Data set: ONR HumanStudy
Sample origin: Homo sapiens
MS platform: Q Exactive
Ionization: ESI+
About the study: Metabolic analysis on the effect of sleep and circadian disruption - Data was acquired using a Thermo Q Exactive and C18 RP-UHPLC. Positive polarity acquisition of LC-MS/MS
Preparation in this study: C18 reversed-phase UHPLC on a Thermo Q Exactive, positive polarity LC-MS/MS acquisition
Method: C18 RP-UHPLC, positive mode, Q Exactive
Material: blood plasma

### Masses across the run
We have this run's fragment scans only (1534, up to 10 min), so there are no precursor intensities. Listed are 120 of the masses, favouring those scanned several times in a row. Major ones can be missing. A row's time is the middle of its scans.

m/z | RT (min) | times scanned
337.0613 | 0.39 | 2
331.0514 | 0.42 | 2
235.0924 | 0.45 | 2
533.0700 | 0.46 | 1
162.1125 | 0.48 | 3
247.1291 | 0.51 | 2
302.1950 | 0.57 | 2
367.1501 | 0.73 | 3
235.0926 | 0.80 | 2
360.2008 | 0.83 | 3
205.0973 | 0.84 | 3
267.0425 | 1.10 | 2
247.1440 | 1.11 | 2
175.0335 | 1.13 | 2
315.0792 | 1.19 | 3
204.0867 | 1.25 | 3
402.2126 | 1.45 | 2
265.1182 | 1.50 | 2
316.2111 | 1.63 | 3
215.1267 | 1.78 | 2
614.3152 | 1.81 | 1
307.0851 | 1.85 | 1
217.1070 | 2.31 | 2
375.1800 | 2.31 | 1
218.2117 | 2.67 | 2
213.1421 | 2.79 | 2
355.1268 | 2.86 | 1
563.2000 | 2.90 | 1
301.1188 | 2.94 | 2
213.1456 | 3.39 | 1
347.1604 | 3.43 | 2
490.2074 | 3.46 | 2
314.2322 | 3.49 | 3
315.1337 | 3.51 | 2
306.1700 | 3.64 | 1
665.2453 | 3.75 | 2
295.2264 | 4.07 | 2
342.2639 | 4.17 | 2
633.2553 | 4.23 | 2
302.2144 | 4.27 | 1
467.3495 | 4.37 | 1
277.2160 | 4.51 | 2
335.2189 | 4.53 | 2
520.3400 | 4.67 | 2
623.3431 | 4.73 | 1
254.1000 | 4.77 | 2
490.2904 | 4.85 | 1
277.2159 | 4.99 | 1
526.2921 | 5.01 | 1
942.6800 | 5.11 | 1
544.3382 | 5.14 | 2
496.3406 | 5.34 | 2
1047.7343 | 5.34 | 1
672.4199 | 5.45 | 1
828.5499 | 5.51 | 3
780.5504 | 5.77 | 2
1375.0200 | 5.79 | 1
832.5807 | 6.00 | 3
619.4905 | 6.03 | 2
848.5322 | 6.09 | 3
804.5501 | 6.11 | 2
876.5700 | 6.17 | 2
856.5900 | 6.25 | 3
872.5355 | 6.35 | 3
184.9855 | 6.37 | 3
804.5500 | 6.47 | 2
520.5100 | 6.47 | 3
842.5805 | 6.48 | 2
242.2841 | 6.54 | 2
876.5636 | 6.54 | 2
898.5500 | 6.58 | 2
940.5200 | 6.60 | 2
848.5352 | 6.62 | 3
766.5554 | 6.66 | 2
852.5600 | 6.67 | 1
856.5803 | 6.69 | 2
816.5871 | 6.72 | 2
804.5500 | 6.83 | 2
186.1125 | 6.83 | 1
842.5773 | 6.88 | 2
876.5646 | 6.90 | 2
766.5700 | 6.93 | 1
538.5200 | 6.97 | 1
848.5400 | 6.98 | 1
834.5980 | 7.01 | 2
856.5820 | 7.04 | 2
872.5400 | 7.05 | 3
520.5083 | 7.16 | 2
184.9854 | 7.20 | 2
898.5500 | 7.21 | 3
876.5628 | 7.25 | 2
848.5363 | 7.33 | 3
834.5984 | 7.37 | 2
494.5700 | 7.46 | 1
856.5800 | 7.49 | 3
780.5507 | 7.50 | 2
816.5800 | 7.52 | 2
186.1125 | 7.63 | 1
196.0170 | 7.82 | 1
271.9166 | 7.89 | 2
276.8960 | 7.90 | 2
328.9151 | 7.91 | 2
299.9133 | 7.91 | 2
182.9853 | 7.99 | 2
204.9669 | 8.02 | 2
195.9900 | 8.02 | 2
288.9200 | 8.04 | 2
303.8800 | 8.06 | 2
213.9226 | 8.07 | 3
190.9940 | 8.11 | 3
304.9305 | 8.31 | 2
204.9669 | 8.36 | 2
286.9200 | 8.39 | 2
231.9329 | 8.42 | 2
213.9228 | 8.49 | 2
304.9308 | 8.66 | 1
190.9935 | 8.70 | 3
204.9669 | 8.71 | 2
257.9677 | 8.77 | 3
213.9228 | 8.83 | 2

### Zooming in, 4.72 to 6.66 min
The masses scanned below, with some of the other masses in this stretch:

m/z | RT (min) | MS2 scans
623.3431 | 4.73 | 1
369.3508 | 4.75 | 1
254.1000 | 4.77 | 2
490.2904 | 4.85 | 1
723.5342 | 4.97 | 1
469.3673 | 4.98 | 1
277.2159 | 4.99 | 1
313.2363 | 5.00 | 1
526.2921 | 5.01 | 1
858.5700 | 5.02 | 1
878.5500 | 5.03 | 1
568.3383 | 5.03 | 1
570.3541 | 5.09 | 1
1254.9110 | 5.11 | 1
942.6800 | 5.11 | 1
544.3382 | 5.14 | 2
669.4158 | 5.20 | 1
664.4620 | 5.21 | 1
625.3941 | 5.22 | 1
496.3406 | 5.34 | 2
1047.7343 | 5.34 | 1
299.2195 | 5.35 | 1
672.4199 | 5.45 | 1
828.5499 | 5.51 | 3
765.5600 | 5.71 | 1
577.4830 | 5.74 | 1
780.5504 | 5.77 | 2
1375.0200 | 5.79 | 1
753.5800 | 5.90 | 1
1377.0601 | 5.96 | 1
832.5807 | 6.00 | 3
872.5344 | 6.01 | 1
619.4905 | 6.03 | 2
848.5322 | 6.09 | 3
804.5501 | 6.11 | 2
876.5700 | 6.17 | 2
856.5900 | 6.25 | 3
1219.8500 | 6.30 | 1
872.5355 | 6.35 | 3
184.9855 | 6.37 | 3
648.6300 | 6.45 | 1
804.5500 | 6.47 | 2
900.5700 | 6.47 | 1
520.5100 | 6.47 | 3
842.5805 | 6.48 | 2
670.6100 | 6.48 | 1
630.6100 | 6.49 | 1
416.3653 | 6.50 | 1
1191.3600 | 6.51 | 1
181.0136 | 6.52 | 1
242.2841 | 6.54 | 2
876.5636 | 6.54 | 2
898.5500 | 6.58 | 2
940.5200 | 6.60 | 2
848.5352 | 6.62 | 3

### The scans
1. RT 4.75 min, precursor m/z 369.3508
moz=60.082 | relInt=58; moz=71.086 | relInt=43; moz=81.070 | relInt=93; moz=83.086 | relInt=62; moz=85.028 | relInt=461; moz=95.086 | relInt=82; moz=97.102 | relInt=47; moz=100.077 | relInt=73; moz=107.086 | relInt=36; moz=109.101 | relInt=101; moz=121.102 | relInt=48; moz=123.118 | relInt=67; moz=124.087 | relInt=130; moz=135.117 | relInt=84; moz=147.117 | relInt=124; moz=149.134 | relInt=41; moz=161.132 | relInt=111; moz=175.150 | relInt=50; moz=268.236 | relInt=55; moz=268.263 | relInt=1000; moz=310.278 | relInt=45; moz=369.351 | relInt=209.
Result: The ion is C22H45N2O2+.
Fragment ions: 369.351: C22H45N2O2+ (precursor) | 268.263: C17H34NO+ (loss of C5H11NO) | 161.132: C12H17+ | 147.117: C11H15+ | 135.117: C10H15+ | 109.101: C8H13+ | 100.077: C5H10NO+ | 97.102: C7H13+ | 95.086: C7H11+ | 85.028: C4H5O2+ | 83.086: C6H11+ | 81.070: C6H9+ | 71.086: C5H11+ | 60.082: C3H10N+

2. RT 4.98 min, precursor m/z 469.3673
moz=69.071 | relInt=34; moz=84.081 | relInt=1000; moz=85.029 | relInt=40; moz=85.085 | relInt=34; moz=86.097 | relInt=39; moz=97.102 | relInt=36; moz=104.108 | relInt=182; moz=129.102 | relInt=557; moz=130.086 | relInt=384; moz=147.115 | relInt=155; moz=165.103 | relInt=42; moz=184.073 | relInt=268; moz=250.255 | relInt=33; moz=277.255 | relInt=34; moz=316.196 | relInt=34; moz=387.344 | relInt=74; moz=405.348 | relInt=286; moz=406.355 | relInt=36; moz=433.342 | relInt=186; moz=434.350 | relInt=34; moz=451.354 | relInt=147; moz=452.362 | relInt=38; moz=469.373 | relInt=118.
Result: C26H49N2O5+; most likely C26H48N2O5 as [M+H]+. No structure assigned.
Fragment ions: 451.354: C26H47N2O4+ (loss of H2O) | 433.342: C26H45N2O3+ (loss of 2 H2O) | 405.348: C25H45N2O2+ (loss of CH2O2 + H2O) | 387.344: C23H47O4+ (loss of C3H2N2O) | 165.103: C9H13N2O+ | 130.086: C6H12NO2+ | 129.102: C6H13N2O+ | 104.108: C5H14NO+ | 84.081: C5H10N+

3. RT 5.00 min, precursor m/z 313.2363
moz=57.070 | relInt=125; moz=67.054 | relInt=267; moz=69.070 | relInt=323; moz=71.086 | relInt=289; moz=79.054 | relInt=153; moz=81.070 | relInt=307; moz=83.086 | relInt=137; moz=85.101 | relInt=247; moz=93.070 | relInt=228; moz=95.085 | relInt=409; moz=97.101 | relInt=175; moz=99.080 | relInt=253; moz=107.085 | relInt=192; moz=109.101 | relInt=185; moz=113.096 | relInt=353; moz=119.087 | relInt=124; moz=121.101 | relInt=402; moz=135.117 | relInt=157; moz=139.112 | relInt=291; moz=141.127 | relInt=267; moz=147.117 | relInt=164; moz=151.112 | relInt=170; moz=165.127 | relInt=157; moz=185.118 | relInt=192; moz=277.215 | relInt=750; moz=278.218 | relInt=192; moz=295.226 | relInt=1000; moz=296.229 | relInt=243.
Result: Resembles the [M+H-H2O]+ spectrum of FA 18:1;O2 (m/z 297.2424); the precursor differs by +O. (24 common, 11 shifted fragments) That gives C18H33O4+. Reads as an extra oxygen (hydroxylated or oxidized form). Treat the relationship as a lead only.
Fragment ions: 295.226: C18H31O3+ (loss of H2O) | 277.215: C18H29O2+ (loss of 2 H2O) | 165.127: C11H17O+ (loss of C7H16O3) | 151.112: C10H15O+ (loss of C8H18O3) | 147.117: C11H15+ | 139.112: C9H15O+ (loss of C9H18O3) | 135.117: C10H15+ (loss of C8H18O4) | 121.101: C9H13+ (loss of C9H20O4) | 113.096: C7H13O+ | 109.101: C8H13+ | 107.085: C8H11+ | 99.080: C6H11O+ | 97.101: C7H13+ | 95.085: C7H11+ | 93.070: C7H9+ | 85.101: C6H13+ | 83.086: C6H11+ | 81.070: C6H9+ | 79.054: C6H7+ | 71.086: C5H11+ | 69.070: C5H9+ | 67.054: C5H7+ | 57.070: C4H9+

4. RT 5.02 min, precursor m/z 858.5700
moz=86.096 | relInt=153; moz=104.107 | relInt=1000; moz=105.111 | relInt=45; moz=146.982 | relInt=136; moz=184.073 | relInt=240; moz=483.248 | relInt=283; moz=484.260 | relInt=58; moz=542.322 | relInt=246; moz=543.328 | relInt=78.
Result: Fragments with one fitting formula: 104.107 C5H14NO+, 86.096 C5H12N+. Often a marker: 104.107 (choline); isomers are possible.

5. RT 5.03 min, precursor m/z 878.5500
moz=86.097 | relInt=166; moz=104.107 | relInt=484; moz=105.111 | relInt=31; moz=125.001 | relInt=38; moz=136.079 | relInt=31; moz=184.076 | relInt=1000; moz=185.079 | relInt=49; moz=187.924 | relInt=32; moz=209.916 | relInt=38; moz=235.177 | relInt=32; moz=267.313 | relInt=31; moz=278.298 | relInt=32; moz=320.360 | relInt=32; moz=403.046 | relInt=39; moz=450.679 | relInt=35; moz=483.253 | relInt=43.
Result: Fragments with one fitting formula: 104.107 C5H14NO+, 86.097 C5H12N+. Often a marker: 104.107 (choline); isomers are possible.

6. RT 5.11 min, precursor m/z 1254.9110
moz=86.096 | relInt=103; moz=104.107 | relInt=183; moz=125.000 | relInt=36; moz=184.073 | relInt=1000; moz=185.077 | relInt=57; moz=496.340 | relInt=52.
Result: Fragments with one fitting formula: 104.107 C5H14NO+, 86.096 C5H12N+. Often a marker: 104.107 (choline); isomers are possible.

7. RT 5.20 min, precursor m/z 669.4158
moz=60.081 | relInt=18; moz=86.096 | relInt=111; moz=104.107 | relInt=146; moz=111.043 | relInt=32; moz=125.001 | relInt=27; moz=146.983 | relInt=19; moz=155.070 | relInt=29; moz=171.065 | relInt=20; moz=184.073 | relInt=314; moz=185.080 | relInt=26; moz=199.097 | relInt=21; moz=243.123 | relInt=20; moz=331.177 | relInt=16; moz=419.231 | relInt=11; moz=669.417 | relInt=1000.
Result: Fragments with one fitting formula: 104.107 C5H14NO+, 86.096 C5H12N+, 60.081 C3H10N+. Often a marker: 104.107 (choline); isomers are possible.

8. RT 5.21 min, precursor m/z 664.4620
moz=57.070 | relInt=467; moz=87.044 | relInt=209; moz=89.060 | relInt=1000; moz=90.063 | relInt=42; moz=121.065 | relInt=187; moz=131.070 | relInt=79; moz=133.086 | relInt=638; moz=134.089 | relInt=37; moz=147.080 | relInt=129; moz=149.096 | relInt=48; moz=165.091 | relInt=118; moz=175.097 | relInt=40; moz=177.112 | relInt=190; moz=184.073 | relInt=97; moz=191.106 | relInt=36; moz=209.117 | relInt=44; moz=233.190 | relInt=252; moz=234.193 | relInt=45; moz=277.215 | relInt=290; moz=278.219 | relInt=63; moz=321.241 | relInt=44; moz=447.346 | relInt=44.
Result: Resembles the [M+NH4]+ spectrum of Nonoxynol-9 (CCCCCCCCCc1ccc(OCCOCCOCCOCCOCCOCCOCCOCCOCCO)cc1, m/z 634.4525); the precursor differs by +CH2O. 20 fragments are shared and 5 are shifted. Ion C34H66NO11+, neutral C34H62O11. The scaffold is a hypothesis.
Fragment ions: 321.241: C20H33O3+ | 277.215: C18H29O2+ | 209.117: C12H17O3+ | 191.106: C12H15O2+ | 177.112: C8H17O4+ | 175.097: C8H15O4+ | 165.091: C10H13O2+ | 149.096: C10H13O+ | 147.080: C10H11O+ | 133.086: C6H13O3+ | 131.070: C6H11O3+ | 121.065: C8H9O+ | 89.060: C4H9O2+ | 87.044: C4H7O2+ | 57.070: C4H9+

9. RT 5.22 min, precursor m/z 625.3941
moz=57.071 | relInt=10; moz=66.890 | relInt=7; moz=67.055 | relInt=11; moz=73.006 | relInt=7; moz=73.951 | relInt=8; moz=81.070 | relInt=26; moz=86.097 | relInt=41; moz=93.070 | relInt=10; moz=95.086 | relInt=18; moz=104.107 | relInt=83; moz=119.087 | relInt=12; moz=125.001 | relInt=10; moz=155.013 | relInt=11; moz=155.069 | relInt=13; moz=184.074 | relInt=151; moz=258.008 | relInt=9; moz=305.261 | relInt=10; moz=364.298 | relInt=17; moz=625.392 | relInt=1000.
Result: Fragments with one fitting formula: 104.107 C5H14NO+, 95.086 C7H11+, 93.070 C7H9+, 86.097 C5H12N+, 81.070 C6H9+, 67.055 C5H7+, 57.071 C4H9+. Often a marker: 104.107 (choline); isomers are possible.

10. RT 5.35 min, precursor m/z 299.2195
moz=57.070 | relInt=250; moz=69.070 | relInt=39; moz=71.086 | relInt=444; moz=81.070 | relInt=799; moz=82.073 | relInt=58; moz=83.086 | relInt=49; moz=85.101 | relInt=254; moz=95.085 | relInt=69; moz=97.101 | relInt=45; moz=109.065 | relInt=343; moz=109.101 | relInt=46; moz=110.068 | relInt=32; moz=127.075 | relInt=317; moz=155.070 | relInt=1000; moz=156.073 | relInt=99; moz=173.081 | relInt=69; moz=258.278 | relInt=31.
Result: C17H31O4+; most likely C17H30O4 as [M+H]+. No structure assigned.
Ranked candidates for C17H30O4 [M+H]+: 7% 2-(7-methyloctoxycarbonyl)cyclohexane-1-carboxylic acid, CC(C)CCCCCCOC(=O)C1CCCCC1C(=O)O (in silico) | 5% Mono-isononyl-cyclohexane-1,2-dicarboxylate, CCCCC(C)CCCOC(=O)C1CCCCC1C(=O)O | 88% other
Fragment ions: 173.081: C8H13O4+ (loss of C9H18) | 155.070: C8H11O3+ (loss of C9H20O) | 127.075: C7H11O2+ (loss of C10H20O2) | 109.101: C8H13+ (loss of C9H18O4) | 109.065: C7H9O+ (loss of C10H22O3) | 97.101: C7H13+ | 95.085: C7H11+ | 85.101: C6H13+ | 83.086: C6H11+ | 81.070: C6H9+ | 71.086: C5H11+ | 57.070: C4H9+

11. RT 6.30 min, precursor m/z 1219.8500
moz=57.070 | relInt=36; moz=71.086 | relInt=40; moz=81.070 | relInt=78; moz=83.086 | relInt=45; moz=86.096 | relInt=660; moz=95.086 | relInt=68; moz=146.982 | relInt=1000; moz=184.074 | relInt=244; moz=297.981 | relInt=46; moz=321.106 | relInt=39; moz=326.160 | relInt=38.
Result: Fragments with one fitting formula: 95.086 C7H11+, 86.096 C5H12N+, 81.070 C6H9+.

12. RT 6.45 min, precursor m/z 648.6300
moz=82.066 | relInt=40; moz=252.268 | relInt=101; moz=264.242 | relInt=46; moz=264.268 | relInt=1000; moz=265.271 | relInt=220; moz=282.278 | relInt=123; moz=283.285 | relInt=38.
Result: ceramide; Cer 18:1;O2/24:1; C42H81NO3; [M+H]+.
Fragment ions: 282.278: C18H36NO+ | 264.268: C18H34N+ | 252.268: C17H34N+

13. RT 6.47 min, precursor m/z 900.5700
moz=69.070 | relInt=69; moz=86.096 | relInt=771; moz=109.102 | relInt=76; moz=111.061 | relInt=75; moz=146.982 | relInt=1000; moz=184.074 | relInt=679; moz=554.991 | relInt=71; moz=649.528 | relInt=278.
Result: Ion formula probably C49H84NNaO10P+. This ion alone may not settle the call.
Fragment ions: 146.982: C2H5NaO4P+ | 109.102: C8H13+ | 86.096: C5H12N+ | 69.070: C5H9+

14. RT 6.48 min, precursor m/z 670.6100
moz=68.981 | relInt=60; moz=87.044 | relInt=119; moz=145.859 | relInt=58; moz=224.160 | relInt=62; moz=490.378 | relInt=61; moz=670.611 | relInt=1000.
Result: Elutes with scan 12, and together they fit one molecule, C42H81NO3, as [M+H]+ there and [M+Na]+ here. The ion is then C42H81NNaO3+.

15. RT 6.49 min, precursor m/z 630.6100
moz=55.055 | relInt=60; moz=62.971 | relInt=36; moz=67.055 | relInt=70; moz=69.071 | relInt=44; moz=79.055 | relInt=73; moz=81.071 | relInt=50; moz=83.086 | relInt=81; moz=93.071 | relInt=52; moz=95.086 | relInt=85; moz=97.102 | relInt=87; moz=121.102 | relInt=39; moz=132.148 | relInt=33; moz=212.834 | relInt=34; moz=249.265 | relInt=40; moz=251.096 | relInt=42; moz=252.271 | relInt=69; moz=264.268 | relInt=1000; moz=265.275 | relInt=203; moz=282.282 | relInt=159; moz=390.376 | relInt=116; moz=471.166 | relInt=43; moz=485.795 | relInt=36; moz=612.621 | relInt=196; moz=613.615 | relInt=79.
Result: Fragments with one fitting formula: 97.102 C7H13+, 95.086 C7H11+, 93.071 C7H9+, 83.086 C6H11+, 81.071 C6H9+, 79.055 C6H7+, 67.055 C5H7+, 55.055 C4H7+.

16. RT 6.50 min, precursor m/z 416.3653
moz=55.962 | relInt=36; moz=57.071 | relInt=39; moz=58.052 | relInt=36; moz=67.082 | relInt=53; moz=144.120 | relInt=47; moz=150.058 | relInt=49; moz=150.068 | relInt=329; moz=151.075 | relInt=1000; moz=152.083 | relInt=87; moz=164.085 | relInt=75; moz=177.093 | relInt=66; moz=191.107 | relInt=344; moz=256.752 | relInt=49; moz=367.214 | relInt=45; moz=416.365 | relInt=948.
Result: Candidate ion formulas, none certain: C24H51NO2P+ 0.12.

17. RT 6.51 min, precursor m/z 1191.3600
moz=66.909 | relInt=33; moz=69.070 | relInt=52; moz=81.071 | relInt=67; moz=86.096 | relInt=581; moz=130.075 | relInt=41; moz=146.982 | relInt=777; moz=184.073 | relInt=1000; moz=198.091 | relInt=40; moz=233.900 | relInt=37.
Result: Fragments with one fitting formula: 86.096 C5H12N+, 81.071 C6H9+, 69.070 C5H9+.

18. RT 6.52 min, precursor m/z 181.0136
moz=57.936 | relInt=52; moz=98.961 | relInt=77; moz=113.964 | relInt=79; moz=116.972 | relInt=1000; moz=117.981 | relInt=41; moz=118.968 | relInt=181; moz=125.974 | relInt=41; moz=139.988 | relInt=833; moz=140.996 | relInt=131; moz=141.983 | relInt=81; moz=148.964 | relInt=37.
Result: Reads as inorganic or metal-containing ion.

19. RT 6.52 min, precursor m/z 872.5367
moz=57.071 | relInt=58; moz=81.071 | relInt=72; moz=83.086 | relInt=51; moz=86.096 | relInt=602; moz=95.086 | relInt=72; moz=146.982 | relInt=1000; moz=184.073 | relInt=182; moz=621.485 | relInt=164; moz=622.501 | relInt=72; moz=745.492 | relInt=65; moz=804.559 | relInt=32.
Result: Fragments with one fitting formula: 95.086 C7H11+, 86.096 C5H12N+, 83.086 C6H11+, 81.071 C6H9+, 57.071 C4H9+.

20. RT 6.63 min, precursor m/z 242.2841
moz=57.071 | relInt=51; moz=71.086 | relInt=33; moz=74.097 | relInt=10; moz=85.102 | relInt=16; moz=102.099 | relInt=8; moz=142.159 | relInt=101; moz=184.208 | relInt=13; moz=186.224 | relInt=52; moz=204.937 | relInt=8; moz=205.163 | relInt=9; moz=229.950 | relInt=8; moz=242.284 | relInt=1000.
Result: [M]+ of C16H36N, probably Tetrabutylammonium, CCCC[N+](CCCC)(CCCC)CCCC. Class: Organonitrogen compounds. This scan alone may not settle the call.
Ranked candidates for C16H36N [M]+: 88% Tetrabutylammonium, CCCC[N+](CCCC)(CCCC)CCCC | 12% other
Fragment ions: 242.284: C16H36N+ (precursor) | 142.159: C9H20N+ (loss of C7H16) | 85.102: C6H13+ (loss of C10H23N) | 74.097: C4H12N+ (loss of C12H24) | 71.086: C5H11+ (loss of C11H25N) | 57.071: C4H9+ from *CCCC

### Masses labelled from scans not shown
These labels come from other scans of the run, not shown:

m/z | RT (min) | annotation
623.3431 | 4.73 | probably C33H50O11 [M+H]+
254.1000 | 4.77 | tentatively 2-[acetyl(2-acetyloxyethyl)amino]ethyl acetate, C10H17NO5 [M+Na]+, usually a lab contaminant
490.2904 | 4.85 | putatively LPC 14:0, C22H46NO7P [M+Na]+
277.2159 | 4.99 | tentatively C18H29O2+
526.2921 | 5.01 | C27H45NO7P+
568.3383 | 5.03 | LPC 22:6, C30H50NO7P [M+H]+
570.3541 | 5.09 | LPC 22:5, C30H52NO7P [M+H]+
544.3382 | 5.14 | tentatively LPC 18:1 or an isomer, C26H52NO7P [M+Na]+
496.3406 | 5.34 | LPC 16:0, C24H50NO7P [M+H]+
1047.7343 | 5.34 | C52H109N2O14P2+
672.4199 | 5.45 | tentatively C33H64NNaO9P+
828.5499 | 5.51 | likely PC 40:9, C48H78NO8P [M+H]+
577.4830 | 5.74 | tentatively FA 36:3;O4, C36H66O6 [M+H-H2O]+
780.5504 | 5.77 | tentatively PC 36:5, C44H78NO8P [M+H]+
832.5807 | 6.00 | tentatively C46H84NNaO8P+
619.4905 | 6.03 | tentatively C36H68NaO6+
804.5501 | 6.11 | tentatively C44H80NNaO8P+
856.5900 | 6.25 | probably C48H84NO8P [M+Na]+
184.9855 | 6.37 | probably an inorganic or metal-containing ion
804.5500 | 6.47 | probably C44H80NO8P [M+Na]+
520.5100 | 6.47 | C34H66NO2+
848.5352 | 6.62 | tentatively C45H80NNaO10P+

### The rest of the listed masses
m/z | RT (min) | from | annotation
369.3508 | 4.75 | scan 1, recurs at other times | C22H45N2O2+ (perhaps background, or a peak's tail)
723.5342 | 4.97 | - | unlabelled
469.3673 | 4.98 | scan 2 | probably C26H48N2O5 [M+H]+
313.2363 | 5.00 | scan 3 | C18H33O4+
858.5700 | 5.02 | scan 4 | unlabelled
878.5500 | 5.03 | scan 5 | unlabelled
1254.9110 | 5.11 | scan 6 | unlabelled
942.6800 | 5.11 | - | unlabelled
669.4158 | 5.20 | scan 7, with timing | probably [M+Na]+ of the molecule that gives 664.4620 (C34H62O11)
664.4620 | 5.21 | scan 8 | probably C34H62O11 [M+NH4]+
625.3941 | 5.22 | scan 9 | unlabelled
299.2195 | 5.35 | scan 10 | probably C17H30O4 [M+H]+
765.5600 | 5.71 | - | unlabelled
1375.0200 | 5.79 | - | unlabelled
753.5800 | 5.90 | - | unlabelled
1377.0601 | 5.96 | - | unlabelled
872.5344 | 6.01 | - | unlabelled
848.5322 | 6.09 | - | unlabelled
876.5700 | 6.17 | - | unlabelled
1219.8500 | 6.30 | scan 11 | unlabelled
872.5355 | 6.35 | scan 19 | unlabelled
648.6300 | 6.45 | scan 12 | Cer 18:1;O2/24:1, C42H81NO3 [M+H]+
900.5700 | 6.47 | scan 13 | tentatively C49H84NNaO10P+
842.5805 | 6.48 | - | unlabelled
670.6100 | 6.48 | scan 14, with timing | probably [M+Na]+ of the molecule that gives 648.6300 (Cer 18:1;O2/24:1)
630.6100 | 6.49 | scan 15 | unlabelled
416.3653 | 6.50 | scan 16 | unlabelled
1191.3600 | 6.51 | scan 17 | unlabelled
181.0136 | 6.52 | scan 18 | probably an inorganic or metal-containing ion
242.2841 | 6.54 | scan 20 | likely Tetrabutylammonium, C16H36N [M]+, usually a lab contaminant
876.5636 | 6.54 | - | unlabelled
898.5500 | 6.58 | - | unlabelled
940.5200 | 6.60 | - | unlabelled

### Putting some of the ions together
- At 5.21 min, 2 masses probably come from one molecule, C34H62O11: 664.4620 [M+NH4]+ and 669.4158 [M+Na]+.
- At 6.45 min, 2 masses probably come from one molecule, Cer 18:1;O2/24:1 (C42H81NO3): 648.6300 [M+H]+ and 670.6100 [M+Na]+.